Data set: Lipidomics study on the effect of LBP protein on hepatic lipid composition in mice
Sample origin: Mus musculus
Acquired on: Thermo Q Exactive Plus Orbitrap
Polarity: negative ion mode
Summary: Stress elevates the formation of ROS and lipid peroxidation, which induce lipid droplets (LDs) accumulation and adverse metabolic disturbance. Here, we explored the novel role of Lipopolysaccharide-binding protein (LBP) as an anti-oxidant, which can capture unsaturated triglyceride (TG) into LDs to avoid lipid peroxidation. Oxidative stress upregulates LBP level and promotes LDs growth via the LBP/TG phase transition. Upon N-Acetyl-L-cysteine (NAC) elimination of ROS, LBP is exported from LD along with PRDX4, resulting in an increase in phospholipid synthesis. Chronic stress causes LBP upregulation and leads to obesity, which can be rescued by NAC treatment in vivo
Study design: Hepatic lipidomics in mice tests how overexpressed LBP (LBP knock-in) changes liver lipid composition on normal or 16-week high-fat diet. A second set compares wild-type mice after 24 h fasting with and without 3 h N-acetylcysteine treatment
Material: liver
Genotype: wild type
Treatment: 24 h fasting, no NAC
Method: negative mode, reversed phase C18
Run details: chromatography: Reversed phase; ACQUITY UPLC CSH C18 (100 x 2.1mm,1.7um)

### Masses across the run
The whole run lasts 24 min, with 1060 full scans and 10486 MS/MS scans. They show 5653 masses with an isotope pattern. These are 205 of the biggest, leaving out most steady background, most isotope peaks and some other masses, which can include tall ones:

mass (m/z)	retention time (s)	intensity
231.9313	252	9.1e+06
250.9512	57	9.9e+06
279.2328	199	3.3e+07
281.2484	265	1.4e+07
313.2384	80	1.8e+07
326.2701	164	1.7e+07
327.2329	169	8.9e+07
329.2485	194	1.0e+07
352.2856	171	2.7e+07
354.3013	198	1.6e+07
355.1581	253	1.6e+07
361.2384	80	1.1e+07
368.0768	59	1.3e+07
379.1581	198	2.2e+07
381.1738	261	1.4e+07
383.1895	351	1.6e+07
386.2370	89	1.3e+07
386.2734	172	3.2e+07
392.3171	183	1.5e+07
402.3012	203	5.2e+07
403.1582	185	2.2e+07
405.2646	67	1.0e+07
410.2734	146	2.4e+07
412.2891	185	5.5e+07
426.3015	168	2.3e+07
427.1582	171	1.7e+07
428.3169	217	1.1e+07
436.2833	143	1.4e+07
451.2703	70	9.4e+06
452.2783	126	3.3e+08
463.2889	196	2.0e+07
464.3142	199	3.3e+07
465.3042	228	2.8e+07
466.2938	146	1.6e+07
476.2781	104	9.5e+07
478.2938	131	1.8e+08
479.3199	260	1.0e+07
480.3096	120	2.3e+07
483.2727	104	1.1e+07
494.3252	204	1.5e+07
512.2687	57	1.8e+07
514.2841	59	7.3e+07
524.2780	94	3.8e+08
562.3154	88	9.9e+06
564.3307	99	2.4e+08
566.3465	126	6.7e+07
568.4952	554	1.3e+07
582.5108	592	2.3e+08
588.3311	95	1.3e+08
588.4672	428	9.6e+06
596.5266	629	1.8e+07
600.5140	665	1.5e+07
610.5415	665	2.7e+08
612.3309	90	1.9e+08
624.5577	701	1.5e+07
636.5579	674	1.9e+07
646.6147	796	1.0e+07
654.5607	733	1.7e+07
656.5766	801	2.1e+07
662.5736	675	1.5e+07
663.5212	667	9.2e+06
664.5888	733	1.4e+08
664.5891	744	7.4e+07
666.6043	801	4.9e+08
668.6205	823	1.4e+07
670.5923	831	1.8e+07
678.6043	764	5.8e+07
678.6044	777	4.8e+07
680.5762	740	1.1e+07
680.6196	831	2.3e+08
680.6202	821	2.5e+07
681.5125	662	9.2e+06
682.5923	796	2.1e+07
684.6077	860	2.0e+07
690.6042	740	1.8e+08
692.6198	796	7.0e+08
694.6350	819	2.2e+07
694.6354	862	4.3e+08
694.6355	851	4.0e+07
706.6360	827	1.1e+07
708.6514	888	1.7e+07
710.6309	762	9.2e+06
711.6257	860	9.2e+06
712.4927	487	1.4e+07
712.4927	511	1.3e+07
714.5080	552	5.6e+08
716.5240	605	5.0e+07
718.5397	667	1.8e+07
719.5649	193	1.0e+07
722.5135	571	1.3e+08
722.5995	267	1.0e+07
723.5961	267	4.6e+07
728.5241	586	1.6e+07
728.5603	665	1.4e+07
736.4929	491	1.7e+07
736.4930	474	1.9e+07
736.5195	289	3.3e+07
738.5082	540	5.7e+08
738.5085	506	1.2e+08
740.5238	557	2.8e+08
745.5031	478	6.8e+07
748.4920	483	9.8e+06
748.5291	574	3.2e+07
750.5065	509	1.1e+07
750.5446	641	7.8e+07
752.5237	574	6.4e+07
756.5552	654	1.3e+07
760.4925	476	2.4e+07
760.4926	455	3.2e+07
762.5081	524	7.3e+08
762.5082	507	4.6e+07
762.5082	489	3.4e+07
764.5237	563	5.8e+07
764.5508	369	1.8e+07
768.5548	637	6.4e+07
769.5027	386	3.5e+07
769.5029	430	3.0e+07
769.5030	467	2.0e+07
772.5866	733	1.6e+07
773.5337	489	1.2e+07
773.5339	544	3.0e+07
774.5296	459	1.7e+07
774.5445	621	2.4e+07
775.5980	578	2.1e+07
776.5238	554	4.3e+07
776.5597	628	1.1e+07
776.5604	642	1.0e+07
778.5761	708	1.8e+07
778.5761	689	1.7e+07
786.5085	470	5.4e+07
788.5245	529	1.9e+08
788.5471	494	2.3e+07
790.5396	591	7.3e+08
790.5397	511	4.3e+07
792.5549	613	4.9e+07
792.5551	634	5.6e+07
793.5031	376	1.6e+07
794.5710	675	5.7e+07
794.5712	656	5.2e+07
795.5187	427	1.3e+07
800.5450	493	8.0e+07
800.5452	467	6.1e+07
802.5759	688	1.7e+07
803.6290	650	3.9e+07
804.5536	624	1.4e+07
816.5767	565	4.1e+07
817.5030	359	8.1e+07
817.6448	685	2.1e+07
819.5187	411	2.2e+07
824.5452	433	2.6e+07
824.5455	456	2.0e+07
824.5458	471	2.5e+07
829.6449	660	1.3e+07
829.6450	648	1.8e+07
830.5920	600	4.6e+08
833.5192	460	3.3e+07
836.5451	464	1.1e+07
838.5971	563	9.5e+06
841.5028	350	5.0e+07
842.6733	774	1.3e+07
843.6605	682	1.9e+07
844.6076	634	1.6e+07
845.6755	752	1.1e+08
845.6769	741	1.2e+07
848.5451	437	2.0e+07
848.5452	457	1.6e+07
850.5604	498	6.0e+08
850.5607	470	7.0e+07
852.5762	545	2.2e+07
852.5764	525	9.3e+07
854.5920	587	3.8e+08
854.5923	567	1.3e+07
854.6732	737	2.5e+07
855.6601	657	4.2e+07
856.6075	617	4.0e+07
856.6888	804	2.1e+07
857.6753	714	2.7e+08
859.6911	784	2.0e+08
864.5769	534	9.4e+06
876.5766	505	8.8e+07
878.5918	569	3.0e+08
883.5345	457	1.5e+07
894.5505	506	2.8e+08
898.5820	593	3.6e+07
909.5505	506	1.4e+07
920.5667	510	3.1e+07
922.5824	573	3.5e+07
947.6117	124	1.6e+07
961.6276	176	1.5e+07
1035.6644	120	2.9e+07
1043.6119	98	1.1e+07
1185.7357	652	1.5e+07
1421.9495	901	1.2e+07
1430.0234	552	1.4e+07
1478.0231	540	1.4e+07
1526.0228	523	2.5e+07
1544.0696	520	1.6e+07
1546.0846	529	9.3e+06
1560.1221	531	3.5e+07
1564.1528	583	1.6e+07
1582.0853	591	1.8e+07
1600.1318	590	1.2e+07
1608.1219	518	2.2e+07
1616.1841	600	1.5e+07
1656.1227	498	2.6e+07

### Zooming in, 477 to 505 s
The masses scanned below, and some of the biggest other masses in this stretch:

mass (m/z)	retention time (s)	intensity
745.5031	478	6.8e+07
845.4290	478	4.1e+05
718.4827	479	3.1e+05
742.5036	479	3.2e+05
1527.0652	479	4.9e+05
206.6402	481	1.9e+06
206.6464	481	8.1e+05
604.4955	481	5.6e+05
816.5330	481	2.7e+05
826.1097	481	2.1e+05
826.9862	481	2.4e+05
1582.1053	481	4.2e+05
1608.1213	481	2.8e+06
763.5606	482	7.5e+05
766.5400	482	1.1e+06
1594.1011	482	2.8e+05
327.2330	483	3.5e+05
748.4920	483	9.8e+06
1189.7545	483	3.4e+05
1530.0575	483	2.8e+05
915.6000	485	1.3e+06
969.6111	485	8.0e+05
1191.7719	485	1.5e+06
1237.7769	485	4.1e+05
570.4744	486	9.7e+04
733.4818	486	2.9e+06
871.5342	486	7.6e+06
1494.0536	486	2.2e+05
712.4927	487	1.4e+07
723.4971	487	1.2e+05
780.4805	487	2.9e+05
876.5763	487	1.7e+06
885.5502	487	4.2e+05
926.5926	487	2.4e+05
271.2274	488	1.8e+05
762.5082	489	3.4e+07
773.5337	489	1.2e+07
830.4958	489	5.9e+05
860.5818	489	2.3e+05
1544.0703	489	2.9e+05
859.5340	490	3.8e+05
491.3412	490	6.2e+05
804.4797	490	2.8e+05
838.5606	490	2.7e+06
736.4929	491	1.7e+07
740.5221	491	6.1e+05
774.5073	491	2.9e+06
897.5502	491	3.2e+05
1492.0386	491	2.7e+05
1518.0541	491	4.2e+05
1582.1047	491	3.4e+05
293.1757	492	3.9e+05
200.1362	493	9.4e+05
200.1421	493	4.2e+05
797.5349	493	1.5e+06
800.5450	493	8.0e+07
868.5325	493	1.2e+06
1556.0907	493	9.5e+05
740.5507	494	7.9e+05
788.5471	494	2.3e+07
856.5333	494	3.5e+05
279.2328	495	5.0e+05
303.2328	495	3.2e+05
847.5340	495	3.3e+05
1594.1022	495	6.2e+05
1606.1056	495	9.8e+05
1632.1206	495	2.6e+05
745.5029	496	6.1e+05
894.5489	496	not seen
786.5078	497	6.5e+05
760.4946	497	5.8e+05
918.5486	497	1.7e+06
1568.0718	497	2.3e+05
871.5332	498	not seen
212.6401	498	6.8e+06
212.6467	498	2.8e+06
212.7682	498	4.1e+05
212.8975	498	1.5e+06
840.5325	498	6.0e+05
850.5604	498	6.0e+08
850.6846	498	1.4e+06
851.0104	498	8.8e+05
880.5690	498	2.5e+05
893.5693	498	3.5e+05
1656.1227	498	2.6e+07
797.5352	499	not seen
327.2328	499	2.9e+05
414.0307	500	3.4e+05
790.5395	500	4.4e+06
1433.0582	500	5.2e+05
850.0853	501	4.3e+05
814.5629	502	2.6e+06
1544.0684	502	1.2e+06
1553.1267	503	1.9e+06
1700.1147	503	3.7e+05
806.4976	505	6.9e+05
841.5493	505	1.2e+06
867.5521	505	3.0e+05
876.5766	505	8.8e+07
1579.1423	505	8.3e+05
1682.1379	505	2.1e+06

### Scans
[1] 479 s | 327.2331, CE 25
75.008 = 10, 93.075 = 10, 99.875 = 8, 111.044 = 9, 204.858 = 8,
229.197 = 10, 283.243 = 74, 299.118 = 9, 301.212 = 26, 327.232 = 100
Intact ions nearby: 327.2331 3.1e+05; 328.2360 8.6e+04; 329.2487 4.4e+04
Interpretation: Composition C22H31O2-; not identified further. May be an in-source fragment.

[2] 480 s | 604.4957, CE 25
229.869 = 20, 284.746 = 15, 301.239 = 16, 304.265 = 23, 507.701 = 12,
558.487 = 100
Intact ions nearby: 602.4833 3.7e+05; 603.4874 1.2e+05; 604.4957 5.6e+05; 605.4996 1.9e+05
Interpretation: Tentative composition C37H66NO5-.
Peak formulas, by exact mass:
  558.487 C36H64NO3- (loss of CH2O2)
  301.239 C17H33O4-

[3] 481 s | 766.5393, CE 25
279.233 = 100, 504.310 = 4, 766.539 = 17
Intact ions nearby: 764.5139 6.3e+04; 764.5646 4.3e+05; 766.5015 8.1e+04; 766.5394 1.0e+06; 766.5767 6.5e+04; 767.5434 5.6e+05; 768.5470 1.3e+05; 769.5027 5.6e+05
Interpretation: Likely formula C43H78NO8P ([M-H]-, ion C43H77NO8P-). Likely class: Glycerophospholipids.
Chance of each structure:
  CCCCCC=CCC=CCCCCCCCC(=O)OCC(COP(=O)(O)OCCN(C)C)OC(=O)CCCCCCCC=CCC=CCCCCC as [M-H]- 0.20
  CCCCCC=CCC=CCCCCCCCC(=O)OCC(OC(=O)CCCCCCCC=CCC=CCCCCC)OP(=O)(O)OCC[N+](C)(C)C as [M-H]- 0.04
  other 0.76
Peak formulas, by exact mass:
  766.539 C43H77NO8P- (precursor)
  504.310 C25H47NO7P-
  279.233 C18H31O2-

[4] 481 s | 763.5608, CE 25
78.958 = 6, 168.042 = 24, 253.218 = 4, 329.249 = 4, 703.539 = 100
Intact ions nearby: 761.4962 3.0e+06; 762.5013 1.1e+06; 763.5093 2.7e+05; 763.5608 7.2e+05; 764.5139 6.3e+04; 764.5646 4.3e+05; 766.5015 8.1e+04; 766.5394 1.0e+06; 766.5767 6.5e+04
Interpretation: Likely formula C39H79N2O7P ([M+HCOO]-, ion C40H80N2O9P-).
Peak formulas, by exact mass:
  703.539 C38H76N2O7P- (loss of C2H4O2)
  329.249 C22H33O2-
  253.218 C16H29O2-
  168.042 C4H11NO4P-

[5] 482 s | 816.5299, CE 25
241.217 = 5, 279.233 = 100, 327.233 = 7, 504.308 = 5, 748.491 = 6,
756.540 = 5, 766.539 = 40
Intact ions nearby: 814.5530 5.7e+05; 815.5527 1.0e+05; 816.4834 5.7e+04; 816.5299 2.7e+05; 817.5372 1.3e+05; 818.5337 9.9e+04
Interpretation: Tentatively the lipid PC 36:4 (C44H80NO8P, [M+Cl]-).
Peak formulas, by exact mass:
  504.308 C25H47NO7P-
  327.233 C22H31O2-
  279.233 C18H31O2-
  241.217 C15H29O2-

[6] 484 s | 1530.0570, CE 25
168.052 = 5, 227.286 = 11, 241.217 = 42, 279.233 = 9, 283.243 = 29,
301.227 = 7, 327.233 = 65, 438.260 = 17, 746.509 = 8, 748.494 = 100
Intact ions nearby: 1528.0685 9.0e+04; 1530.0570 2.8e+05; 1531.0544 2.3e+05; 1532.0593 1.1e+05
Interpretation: Tentative composition C86H151N2O16P2-. Another ion of the same compound would help confirm this.
Peak formulas, by exact mass:
  279.233 C18H31O2-
  241.217 C15H29O2-
  168.052 C4H10NO6-

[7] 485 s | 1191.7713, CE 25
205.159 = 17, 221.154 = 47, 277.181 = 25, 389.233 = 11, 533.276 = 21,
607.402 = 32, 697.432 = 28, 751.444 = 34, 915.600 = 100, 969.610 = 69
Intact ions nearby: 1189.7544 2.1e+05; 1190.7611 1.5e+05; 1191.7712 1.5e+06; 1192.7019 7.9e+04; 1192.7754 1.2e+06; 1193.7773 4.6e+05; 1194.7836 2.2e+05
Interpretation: Tentative composition C73H107O13-.
Peak formulas, by exact mass:
  969.610 C59H85O11-
  915.600 C56H83O10-
  751.444 C44H63O10-
  697.432 C41H61O9-
  389.233 C23H33O5-
  277.181 C17H25O3-
  221.154 C14H21O2-
  205.159 C14H21O-

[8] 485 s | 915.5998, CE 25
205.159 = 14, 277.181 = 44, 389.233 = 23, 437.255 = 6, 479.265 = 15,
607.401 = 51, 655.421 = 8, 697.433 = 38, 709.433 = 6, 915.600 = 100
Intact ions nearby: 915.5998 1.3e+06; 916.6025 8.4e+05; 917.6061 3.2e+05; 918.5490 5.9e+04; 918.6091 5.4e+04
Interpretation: Comes out with scan 7, which has this ion among its fragments, so it may be a piece broken off in the ion source. Without that clue: [M-H]- of C56H84O10; a weak lead is CC(C)(C)c1cc(CCC(=O)OCC(CO)(COC(=O)CCc2cc(C(C)(C)C)c(O)c(C(C)(C)C)c2)COC(=O)CCc2cc(C(C)(C)C)c(O)c(C(C)(C)C)c2)cc(C(C)(C)C)c1O or something close to it.
Chance of each structure for C56H84O10 [M-H]-:
  CC(C)(C)c1cc(CCC(=O)OCC(CO)(COC(=O)CCc2cc(C(C)(C)C)c(O)c(C(C)(C)C)c2)COC(=O)CCc2cc(C(C)(C)C)c(O)c(C(C)(C)C)c2)cc(C(C)(C)C)c1O 0.37
  other 0.63
Peak formulas, by exact mass:
  915.600 C56H83O10- (precursor)
  709.433 C42H61O9-
  697.433 C41H61O9-
  655.421 C39H59O8-
  607.401 C38H55O6-
  479.265 C26H39O8-
  437.255 C24H37O7-
  389.233 C23H33O5-
  277.181 C17H25O3-
  205.159 C14H21O-

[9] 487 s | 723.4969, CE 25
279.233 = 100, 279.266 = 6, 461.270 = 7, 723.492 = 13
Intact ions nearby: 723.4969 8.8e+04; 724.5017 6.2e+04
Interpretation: Likely formula C41H73O8P ([M-H]-, ion C41H72O8P-).
Peak formulas, by exact mass:
  723.492 C41H72O8P- (precursor)
  279.233 C18H31O2-

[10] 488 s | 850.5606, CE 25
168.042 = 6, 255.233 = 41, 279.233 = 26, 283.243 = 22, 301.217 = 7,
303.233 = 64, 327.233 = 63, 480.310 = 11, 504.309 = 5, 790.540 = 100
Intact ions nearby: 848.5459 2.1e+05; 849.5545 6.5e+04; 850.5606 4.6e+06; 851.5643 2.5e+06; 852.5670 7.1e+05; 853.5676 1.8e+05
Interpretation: phosphatidylcholine; PC 38:6; C46H80NO8P; [M+HCOO]-. Sum composition; the individual chains are not resolved.
Peak formulas, by exact mass:
  790.540 C45H77NO8P- (loss of C2H4O2)
  504.309 C25H47NO7P-
  480.310 C23H47NO7P-
  327.233 C22H31O2-
  303.233 C20H31O2-
  301.217 C20H29O2-
  283.243 C21H31-
  279.233 C18H31O2-
  255.233 C16H31O2-
  168.042 C4H11NO4P-

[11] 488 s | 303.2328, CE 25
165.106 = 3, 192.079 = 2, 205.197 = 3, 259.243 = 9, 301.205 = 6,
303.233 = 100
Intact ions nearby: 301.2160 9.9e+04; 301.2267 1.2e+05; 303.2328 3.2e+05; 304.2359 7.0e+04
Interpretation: Composition C20H31O2-; not identified further. May be an in-source fragment.
Peak formulas, by exact mass:
  303.233 C20H31O2- (precursor)
  259.243 C19H31- (loss of CO2)
  205.197 C15H25- (loss of C5H6O2)

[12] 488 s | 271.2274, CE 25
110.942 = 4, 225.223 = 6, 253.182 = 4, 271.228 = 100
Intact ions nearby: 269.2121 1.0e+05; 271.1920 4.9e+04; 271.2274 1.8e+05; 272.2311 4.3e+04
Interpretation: Tentative composition C16H31O3-.

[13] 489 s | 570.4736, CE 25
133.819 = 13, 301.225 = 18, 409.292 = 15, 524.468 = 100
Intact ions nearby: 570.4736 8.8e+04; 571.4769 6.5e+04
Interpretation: Tentative composition C33H64NO6-.
Peak formulas, by exact mass:
  524.468 C32H62NO4- (loss of CH2O2)

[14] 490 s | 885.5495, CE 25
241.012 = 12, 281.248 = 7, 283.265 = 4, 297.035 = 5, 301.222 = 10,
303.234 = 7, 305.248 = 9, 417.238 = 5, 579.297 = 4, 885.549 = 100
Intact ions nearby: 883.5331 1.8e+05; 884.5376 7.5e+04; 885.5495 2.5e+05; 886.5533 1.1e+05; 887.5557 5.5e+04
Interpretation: Level 3: PI 38:4 | C47H83O13P | [M-H]-.
Peak formulas, by exact mass:
  885.549 C47H82O13P- (precursor)
  305.248 C20H33O2-
  281.248 C18H33O2-
  241.012 C6H10O8P-

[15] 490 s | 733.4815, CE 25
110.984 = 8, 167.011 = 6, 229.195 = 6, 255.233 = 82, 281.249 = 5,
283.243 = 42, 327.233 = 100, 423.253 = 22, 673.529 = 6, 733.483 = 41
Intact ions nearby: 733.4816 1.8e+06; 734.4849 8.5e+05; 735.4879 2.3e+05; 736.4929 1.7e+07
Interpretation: Composition C42H70O8P-; not identified further. Likely class: Glycerophospholipids.
Peak formulas, by exact mass:
  733.483 C42H70O8P- (precursor)
  327.233 C22H31O2-
  283.243 C21H31-
  255.233 C16H31O2-
  229.195 C17H25-
  167.011 C4H8O5P-
  110.984 CH4O4P-

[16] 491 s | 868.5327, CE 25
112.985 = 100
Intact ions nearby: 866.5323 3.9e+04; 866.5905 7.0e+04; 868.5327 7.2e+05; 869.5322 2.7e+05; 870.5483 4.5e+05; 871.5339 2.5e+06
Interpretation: Tentative composition C44H80NNaO12P-. Another ion of the same compound would help confirm this.
Peak formulas, by exact mass:
  112.985 C2H2NaO4-

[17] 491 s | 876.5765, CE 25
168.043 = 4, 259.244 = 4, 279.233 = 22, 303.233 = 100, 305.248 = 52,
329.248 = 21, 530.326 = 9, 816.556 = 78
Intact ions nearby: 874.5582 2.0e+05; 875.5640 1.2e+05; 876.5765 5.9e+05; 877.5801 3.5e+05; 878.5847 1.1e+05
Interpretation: Level 3: PC 40:7 | C48H82NO8P | [M+HCOO]-.
Peak formulas, by exact mass:
  816.556 C47H79NO8P- (loss of C2H4O2)
  530.326 C27H49NO7P-
  329.248 C22H33O2-
  305.248 C20H33O2-
  303.233 C20H31O2-
  279.233 C18H31O2-
  168.043 C4H11NO4P-

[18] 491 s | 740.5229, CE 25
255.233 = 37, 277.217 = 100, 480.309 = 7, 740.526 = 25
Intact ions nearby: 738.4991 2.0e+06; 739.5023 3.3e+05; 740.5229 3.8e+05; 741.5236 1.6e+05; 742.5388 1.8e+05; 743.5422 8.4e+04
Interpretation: Likely formula C41H76NO8P ([M-H]-, ion C41H75NO8P-). Likely class: Glycerophospholipids.
Chance of each structure for C41H76NO8P [M-H]-:
  CCC=CCC=CCC=CCCCCCCCC(=O)OCC(COP(=O)(O)OCCN(C)C)OC(=O)CCCCCCCCCCCCCCC 0.19
  CCC=CCC=CCC=CCCCCCCCC(=O)OC(COC(=O)CCCCCCCCCCCCCCC)COP(=O)(O)OCCN(C)C 0.18
  other 0.63
Peak formulas, by exact mass:
  740.526 C41H75NO8P- (precursor)
  480.309 C23H47NO7P-
  277.217 C18H29O2-
  255.233 C16H31O2-

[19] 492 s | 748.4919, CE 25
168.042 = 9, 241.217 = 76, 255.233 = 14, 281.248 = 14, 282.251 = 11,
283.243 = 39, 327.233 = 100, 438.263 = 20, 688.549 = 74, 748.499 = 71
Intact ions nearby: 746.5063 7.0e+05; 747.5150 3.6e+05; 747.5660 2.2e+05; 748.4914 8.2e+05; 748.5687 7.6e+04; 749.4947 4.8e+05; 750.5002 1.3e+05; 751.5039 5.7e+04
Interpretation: [M-H]- of PE 15:0_22:6, C42H72NO8P (rule-based lipid annotation).
Peak formulas, by exact mass:
  748.499 C42H71NO8P- (precursor)
  438.263 C20H41NO7P-
  327.233 C22H31O2-
  283.243 C21H31-
  281.248 C18H33O2-
  255.233 C16H31O2-
  241.217 C15H29O2-

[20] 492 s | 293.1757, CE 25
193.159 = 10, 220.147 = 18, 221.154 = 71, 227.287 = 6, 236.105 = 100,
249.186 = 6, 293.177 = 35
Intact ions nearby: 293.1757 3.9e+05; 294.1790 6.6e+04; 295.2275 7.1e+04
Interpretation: Composition C17H25O4-; not identified further.
Peak formulas, by exact mass:
  293.177 C17H25O4- (precursor)
  249.186 C16H25O2- (loss of CO2)
  236.105 C13H16O4-•
  221.154 C14H21O2- (loss of C3H4O2)
  220.147 C14H20O2-•
  193.159 C13H21O-

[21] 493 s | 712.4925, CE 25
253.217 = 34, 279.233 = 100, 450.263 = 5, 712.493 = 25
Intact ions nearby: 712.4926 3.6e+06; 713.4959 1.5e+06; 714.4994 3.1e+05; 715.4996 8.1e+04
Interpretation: [M-H]- of PE 16:1_18:2, C39H72NO8P (rule-based lipid annotation).
Peak formulas, by exact mass:
  712.493 C39H71NO8P- (precursor)
  450.263 C21H41NO7P-
  279.233 C18H31O2-
  253.217 C16H29O2-

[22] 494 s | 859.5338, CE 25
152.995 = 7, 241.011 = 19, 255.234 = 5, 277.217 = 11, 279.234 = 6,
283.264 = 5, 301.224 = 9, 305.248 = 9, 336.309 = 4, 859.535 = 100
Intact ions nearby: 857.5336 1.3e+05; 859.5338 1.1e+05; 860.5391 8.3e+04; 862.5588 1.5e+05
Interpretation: Level 3: PI 36:3 | C45H81O13P | [M-H]-.
Peak formulas, by exact mass:
  859.535 C45H80O13P- (precursor)
  305.248 C20H33O2-
  283.264 C18H35O2-
  279.234 C18H31O2-
  277.217 C18H29O2-
  255.234 C16H31O2-
  241.011 C6H10O8P-

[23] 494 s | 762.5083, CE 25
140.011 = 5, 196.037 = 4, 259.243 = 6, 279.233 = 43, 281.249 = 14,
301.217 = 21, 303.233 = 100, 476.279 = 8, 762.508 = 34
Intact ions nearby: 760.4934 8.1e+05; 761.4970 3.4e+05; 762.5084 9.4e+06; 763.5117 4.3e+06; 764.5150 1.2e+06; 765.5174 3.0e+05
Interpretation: [M-H]- of PE 18:2_20:4, C43H74NO8P (rule-based lipid annotation).
Peak formulas, by exact mass:
  762.508 C43H73NO8P- (precursor)
  476.279 C23H43NO7P-
  303.233 C20H31O2-
  301.217 C20H29O2-
  281.249 C18H33O2-
  279.233 C18H31O2-
  259.243 C19H31-
  196.037 C5H11NO5P-
  140.011 C2H7NO4P-

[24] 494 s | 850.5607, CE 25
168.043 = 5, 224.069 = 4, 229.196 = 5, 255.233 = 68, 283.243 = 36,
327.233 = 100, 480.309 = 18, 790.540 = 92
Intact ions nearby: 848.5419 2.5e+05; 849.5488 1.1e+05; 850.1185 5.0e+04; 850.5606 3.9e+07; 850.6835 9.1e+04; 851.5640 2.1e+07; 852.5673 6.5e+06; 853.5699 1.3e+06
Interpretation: The fragments point to phosphatidylcholine: PC 16:0_22:6, C46H80NO8P, [M+HCOO]-.
Peak formulas, by exact mass:
  790.540 C45H77NO8P- (loss of C2H4O2)
  480.309 C23H47NO7P-
  327.233 C22H31O2-
  283.243 C21H31-
  255.233 C16H31O2-
  229.196 C17H25-
  224.069 C7H15NO5P-
  168.043 C4H11NO4P-

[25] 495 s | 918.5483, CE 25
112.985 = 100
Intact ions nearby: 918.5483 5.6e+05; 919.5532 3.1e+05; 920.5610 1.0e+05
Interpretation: Elutes with scan 10, and the two masses fit one molecule, C46H80NO8P, as [M+HCOO]- there and [M+HCOO+HCOONa]- here. That would make the ion C48H82NNaO12P-.
Peak formulas, by exact mass:
  112.985 C2H2NaO4-

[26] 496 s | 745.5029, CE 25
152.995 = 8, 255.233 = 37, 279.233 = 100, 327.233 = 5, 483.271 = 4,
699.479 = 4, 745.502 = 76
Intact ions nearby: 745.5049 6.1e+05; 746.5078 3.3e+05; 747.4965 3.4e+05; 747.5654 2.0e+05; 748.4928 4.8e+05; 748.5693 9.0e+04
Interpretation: Level 3: PG 16:0_18:2 | C40H75O10P | [M-H]-.
Peak formulas, by exact mass:
  745.502 C40H74O10P- (precursor)
  483.271 C22H44O9P-
  327.233 C22H31O2-
  279.233 C18H31O2-
  255.233 C16H31O2-
  152.995 C3H6O5P-

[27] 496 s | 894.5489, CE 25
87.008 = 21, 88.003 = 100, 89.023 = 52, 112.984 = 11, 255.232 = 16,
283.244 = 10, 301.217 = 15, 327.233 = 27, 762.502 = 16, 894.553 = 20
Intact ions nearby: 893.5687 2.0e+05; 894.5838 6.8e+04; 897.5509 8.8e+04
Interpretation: Tentative composition C48H81NO12P-. This scan alone may not settle the call.

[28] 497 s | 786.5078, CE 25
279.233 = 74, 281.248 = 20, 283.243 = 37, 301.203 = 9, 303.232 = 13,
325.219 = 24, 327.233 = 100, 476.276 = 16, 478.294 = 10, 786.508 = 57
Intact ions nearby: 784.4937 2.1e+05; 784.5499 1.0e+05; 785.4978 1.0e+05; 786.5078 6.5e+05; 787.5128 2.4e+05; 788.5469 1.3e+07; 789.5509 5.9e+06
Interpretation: Likely formula C45H74NO8P ([M-H]-, ion C45H73NO8P-). Likely class: Glycerophospholipids.
Peak formulas, by exact mass:
  786.508 C45H73NO8P- (precursor)
  478.294 C23H45NO7P-
  327.233 C22H31O2-
  303.232 C20H31O2-
  283.243 C21H31-
  281.248 C18H33O2-
  279.233 C18H31O2-

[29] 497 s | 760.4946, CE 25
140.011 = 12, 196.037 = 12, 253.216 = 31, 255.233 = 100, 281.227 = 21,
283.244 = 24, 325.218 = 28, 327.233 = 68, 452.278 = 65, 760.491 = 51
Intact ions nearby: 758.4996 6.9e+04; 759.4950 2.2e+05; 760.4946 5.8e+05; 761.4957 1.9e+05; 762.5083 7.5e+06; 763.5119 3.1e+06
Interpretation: Level 3: PE 16:1_22:6 | C43H72NO8P | [M-H]-.
Peak formulas, by exact mass:
  760.491 C43H71NO8P- (precursor)
  452.278 C21H43NO7P-
  327.233 C22H31O2-
  283.244 C21H31-
  281.227 C21H29-
  255.233 C16H31O2-
  253.216 C16H29O2-
  196.037 C9H8O5-•
  140.011 C2H7NO4P-

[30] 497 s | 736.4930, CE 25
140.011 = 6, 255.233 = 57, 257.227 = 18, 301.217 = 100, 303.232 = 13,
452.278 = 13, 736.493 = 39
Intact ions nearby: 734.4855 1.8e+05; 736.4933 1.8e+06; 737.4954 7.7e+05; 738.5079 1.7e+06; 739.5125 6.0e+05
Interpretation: Lipid: PE 16:0_20:5 (C41H72NO8P, [M-H]-).
Peak formulas, by exact mass:
  736.493 C41H71NO8P- (precursor)
  452.278 C21H43NO7P-
  303.232 C20H31O2-
  301.217 C20H29O2-
  257.227 C19H29-
  255.233 C16H31O2-

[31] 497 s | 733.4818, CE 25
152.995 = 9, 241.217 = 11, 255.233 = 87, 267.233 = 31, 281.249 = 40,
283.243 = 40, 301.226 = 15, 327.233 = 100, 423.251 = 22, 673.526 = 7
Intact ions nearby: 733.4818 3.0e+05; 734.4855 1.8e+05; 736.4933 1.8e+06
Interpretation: CCC=CCC=CCC=CCC=CCC=CCC=CCCC(=O)OC(COC(=O)CCCCCCCCCCCCCCC)COP(=O)(O)OC or a close isomer (C42H71O8P, [M-H]-).
Chance of each structure for C42H71O8P [M-H]-:
  CCC=CCC=CCC=CCC=CCC=CCC=CCCC(=O)OC(COC(=O)CCCCCCCCCCCCCCC)COP(=O)(O)OC 0.15
  CCC=CCC=CCC=CCC=CCC=CCC=CCCC(=O)OC(COC(=O)CCCCCCCCCCCCCC)COP(=O)(O)OCC 0.07
  CCC=CCC=CCC=CCC=CCC=CCC=CCCC(=O)OCC(COP(=O)(O)OC)OC(=O)CCCCCCCCCCCCCCC (in silico) 0.04
  CCC=CCC=CCC=CCC=CCC=CCCCC(=O)OC(COC(=O)CCCCCCCC=CCCCCCCCC)COP(=O)(O)OC 0.03
  other 0.71
Peak formulas, by exact mass:
  423.251 C20H40O7P-
  327.233 C22H31O2-
  283.243 C21H31-
  281.249 C18H33O2-
  267.233 C17H31O2-
  255.233 C16H31O2-
  241.217 C15H29O2-
  152.995 C3H6O5P-

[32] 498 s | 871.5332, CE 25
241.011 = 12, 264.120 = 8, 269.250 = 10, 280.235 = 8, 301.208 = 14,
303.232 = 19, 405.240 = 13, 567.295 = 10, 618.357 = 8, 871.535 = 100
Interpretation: Likely formula C46H81O13P ([M-H]-, ion C46H80O13P-). Likely class: Glycerophospholipids.
Peak formulas, by exact mass:
  871.535 C46H80O13P- (precursor)
  567.295 C26H48O11P-
  405.240 C20H38O6P-
  303.232 C20H31O2-
  241.011 C6H10O8P-

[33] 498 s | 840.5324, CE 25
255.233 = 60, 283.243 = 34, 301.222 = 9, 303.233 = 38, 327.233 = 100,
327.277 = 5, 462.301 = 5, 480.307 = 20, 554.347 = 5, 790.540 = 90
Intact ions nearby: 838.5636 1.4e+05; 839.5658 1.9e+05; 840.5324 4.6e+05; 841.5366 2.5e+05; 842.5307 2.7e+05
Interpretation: Elutes with scan 10, and the two masses fit one molecule, C46H80NO8P, as [M+HCOO]- there and [M+Cl]- here. So this ion is probably C46H80ClNO8P-.
Peak formulas, by exact mass:
  327.233 C22H31O2-
  303.233 C20H31O2-
  283.243 C21H31-
  255.233 C16H31O2-

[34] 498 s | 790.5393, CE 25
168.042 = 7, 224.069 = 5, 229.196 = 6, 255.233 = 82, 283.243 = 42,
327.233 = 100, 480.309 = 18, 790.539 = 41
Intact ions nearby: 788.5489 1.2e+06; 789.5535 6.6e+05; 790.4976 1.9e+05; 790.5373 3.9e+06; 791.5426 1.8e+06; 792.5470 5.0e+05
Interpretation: Composition C45H77NO8P-; not identified further. Likely class: Glycerophospholipids.
Peak formulas, by exact mass:
  790.539 C45H77NO8P- (precursor)
  480.309 C23H47NO7P-
  327.233 C22H31O2-
  283.243 C21H31-
  255.233 C16H31O2-
  229.196 C17H25-
  224.069 C7H15NO5P-
  168.042 C4H11NO4P-

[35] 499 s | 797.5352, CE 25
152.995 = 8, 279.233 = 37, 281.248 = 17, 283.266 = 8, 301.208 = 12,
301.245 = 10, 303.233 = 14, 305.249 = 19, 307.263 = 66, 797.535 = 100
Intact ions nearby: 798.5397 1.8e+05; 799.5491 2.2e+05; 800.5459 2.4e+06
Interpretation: Fragments are those of a phosphatidylglycerol (or its isomer BMP). Mass fits PG 38:4, C44H79O10P, as [M-H]-. Sum composition; the individual chains are not resolved.
Peak formulas, by exact mass:
  797.535 C44H78O10P- (precursor)
  307.263 C20H35O2-
  305.249 C20H33O2-
  303.233 C20H31O2-
  281.248 C18H33O2-
  279.233 C18H31O2-
  152.995 C3H6O5P-

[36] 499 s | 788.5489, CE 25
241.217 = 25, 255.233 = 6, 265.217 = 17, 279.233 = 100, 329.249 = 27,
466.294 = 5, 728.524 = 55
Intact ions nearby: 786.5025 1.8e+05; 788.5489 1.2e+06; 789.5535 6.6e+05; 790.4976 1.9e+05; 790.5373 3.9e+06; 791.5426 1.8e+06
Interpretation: Likely formula C41H78NO8P ([M+HCOO]-, ion C42H79NO10P-). Likely class: Glycerophospholipids.
Peak formulas, by exact mass:
  728.524 C40H75NO8P- (loss of C2H4O2)
  466.294 C22H45NO7P-
  329.249 C22H33O2-
  279.233 C18H31O2-
  265.217 C17H29O2-
  255.233 C16H31O2-
  241.217 C15H29O2-

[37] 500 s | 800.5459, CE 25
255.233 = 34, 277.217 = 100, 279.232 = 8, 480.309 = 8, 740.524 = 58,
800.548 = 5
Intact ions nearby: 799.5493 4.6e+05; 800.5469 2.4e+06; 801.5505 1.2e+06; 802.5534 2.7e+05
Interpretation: Lipid: PC 16:0_18:3 (C42H78NO8P, [M+HCOO]-). Chain lengths come from the fragments; sn-positions and double-bond positions are open.
Peak formulas, by exact mass:
  800.548 C43H79NO10P- (precursor)
  740.524 C41H75NO8P- (loss of C2H4O2)
  480.309 C23H47NO7P-
  279.232 C18H31O2-
  277.217 C18H29O2-
  255.233 C16H31O2-

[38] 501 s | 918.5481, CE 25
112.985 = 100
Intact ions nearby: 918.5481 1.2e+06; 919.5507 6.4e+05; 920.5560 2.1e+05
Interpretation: This mass peaks at the same time as that of scan 10, and the two masses fit one molecule, C46H80NO8P, as [M+HCOO]- there and [M+HCOO+HCOONa]- here. The ion is then C48H82NNaO12P-.
Peak formulas, by exact mass:
  112.985 C2H2NaO4-

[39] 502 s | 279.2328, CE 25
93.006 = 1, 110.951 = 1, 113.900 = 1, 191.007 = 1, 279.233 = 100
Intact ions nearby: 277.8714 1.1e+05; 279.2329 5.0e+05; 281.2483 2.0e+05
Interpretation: Tentative composition C18H31O2-. May be an in-source fragment.

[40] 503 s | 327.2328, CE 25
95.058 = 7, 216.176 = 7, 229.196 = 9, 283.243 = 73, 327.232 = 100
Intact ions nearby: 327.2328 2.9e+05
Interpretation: Tentative composition C22H31O2-. May be an in-source fragment.
Peak formulas, by exact mass:
  327.232 C22H31O2- (precursor)
  283.243 C21H31- (loss of CO2)
  229.196 C17H25- (loss of C5H6O2)

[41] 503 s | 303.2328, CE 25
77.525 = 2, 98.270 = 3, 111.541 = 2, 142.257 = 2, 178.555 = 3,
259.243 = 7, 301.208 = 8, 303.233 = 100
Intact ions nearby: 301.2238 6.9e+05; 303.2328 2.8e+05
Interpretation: Tentative composition C20H31O2-. This scan alone may not settle the call.

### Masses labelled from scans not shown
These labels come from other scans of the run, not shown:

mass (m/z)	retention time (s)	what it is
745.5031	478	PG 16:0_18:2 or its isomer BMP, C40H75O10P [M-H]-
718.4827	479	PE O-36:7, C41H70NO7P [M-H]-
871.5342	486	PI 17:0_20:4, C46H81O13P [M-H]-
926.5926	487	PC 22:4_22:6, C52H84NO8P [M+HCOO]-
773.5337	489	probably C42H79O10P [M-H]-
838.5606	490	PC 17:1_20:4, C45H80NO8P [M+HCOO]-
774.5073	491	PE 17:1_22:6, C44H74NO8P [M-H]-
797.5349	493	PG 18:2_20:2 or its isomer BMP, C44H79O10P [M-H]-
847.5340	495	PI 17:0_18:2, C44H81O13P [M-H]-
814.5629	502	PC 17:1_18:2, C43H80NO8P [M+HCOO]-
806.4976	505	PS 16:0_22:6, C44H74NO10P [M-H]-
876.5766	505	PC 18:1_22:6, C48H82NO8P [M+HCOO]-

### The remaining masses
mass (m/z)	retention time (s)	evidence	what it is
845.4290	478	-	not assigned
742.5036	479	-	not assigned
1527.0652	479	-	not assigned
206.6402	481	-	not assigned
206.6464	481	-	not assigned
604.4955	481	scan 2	tentatively C37H66NO5-
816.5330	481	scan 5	tentatively PC 36:4, C44H80NO8P [M+Cl]-
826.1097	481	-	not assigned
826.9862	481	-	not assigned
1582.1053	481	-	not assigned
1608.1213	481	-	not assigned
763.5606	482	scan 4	probably C39H79N2O7P [M+HCOO]-
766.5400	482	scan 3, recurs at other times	probably C43H78NO8P [M-H]- (perhaps background, or a peak's tail)
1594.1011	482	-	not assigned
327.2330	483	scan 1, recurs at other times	probably C22H31O2- (perhaps background, or a peak's tail)
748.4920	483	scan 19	PE 15:0_22:6, C42H72NO8P [M-H]-
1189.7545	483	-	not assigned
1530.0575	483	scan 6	tentatively C86H151N2O16P2-
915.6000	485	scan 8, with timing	tentatively CC(C)(C)c1cc(CCC(=O)OCC(CO)(COC(=O)CCc2cc(C(C)(C)C)c(O)c(C(C)(C)C)c2)COC(=O)CCc2cc(C(C)(C)C)c(O)c(C(C)(C)C)c2)cc(C(C)(C)C)c1O or an isomer, C56H84O10 [M-H]-, usually a lab contaminant, though it may just be an in-source fragment of the molecule that gives 1191.7719 (tentatively C73H107O13-)
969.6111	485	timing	probably an in-source fragment of the molecule that gives 1191.7719 (tentatively C73H107O13-)
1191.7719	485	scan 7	tentatively C73H107O13-
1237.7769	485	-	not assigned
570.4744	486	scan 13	tentatively C33H64NO6-
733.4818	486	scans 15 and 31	CCC=CCC=CCC=CCC=CCC=CCC=CCCC(=O)OC(COC(=O)CCCCCCCCCCCCCCC)COP(=O)(O)OC or an isomer, C42H71O8P [M-H]-
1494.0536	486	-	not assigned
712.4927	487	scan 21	PE 16:1_18:2, C39H72NO8P [M-H]-
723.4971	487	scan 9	probably C41H73O8P [M-H]-
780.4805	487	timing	probably [M-H+HCOONa]- of the molecule that gives 712.4927 (PE 16:1_18:2)
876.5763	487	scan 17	PC 40:7, C48H82NO8P [M+HCOO]-
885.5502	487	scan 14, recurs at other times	PI 38:4, C47H83O13P [M-H]- (perhaps background, or a peak's tail)
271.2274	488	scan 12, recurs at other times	tentatively C16H31O3- (perhaps background, or a peak's tail)
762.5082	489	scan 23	PE 18:2_20:4, C43H74NO8P [M-H]-
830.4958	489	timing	probably [M-H+HCOONa]- of the molecule that gives 762.5082 (PE 18:2_20:4)
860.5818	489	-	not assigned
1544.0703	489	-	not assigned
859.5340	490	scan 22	PI 36:3, C45H81O13P [M-H]-
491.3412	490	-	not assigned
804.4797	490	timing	probably [M-H+HCOONa]- of the molecule that gives 736.4929 (PE 16:0_20:5)
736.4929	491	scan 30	PE 16:0_20:5, C41H72NO8P [M-H]-
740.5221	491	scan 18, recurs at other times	probably C41H76NO8P [M-H]- (perhaps background, or a peak's tail)
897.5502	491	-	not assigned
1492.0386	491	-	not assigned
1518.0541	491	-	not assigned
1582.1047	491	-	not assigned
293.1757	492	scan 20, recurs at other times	C17H25O4- (perhaps background, or a peak's tail)
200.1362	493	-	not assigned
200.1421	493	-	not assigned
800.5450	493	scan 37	PC 16:0_18:3, C42H78NO8P [M+HCOO]-
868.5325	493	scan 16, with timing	probably [M+HCOO+HCOONa]- of the molecule that gives 800.5450 (PC 16:0_18:3)
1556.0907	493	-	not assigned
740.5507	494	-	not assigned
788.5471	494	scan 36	probably C41H78NO8P [M+HCOO]-
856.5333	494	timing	probably [M+HCOO+HCOONa]- of the molecule that gives 788.5471 (C41H78NO8P)
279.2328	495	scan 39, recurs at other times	tentatively C18H31O2- (perhaps background, or a peak's tail)
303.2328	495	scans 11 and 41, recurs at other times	C20H31O2- (perhaps background, or a peak's tail)
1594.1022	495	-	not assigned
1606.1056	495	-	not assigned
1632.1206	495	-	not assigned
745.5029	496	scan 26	PG 16:0_18:2 or its isomer BMP, C40H75O10P [M-H]-
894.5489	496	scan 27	tentatively C48H81NO12P- (not in the survey scan, so doubtful)
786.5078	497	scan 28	probably C45H74NO8P [M-H]-
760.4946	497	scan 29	PE 16:1_22:6, C43H72NO8P [M-H]-
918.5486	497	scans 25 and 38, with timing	probably [M+HCOO+HCOONa]- of the molecule that gives 850.5604 (PC 38:6)
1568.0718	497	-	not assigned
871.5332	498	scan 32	probably C46H81O13P [M-H]- (not in the survey scan, so doubtful)
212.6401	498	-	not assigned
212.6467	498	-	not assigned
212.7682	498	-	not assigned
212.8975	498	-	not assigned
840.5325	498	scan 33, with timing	probably [M+Cl]- of the molecule that gives 850.5604 (PC 38:6)
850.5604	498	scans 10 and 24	PC 38:6, C46H80NO8P [M+HCOO]-
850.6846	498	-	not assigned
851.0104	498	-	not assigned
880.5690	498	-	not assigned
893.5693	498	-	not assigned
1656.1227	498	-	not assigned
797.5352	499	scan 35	PG 38:4 or its isomer BMP, C44H79O10P [M-H]- (not in the survey scan, so doubtful)
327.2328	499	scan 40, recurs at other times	tentatively C22H31O2- (perhaps background, or a peak's tail)
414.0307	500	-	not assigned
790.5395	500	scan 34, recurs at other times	C45H77NO8P- (perhaps background, or a peak's tail)
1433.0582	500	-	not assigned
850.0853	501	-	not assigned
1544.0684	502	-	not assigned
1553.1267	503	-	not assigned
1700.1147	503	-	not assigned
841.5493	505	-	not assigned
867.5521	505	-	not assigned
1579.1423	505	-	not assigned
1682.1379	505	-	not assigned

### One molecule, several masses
- At 487 s, 2 masses probably come from one molecule, PE 16:1_18:2 (C39H72NO8P): 712.4927 [M-H]- and 780.4805 [M-H+HCOONa]-.
- At 489 s, 2 masses probably come from one molecule, PE 18:2_20:4 (C43H74NO8P): 762.5082 [M-H]- and 830.4958 [M-H+HCOONa]-.
- At 491 s, 2 masses probably come from one molecule, PE 16:0_20:5 (C41H72NO8P): 736.4929 [M-H]- and 804.4797 [M-H+HCOONa]-.
- At 493 s, 2 masses probably come from one molecule, PC 16:0_18:3 (C42H78NO8P): 800.5450 [M+HCOO]- and 868.5325 [M+HCOO+HCOONa]-.
- At 494 s, 2 masses probably come from one molecule, C41H78NO8P: 788.5471 [M+HCOO]- and 856.5333 [M+HCOO+HCOONa]-.
- At 498 s, 3 masses probably come from one molecule, PC 38:6 (C46H80NO8P): 850.5604 [M+HCOO]-, 840.5325 [M+Cl]- and 918.5486 [M+HCOO+HCOONa]-.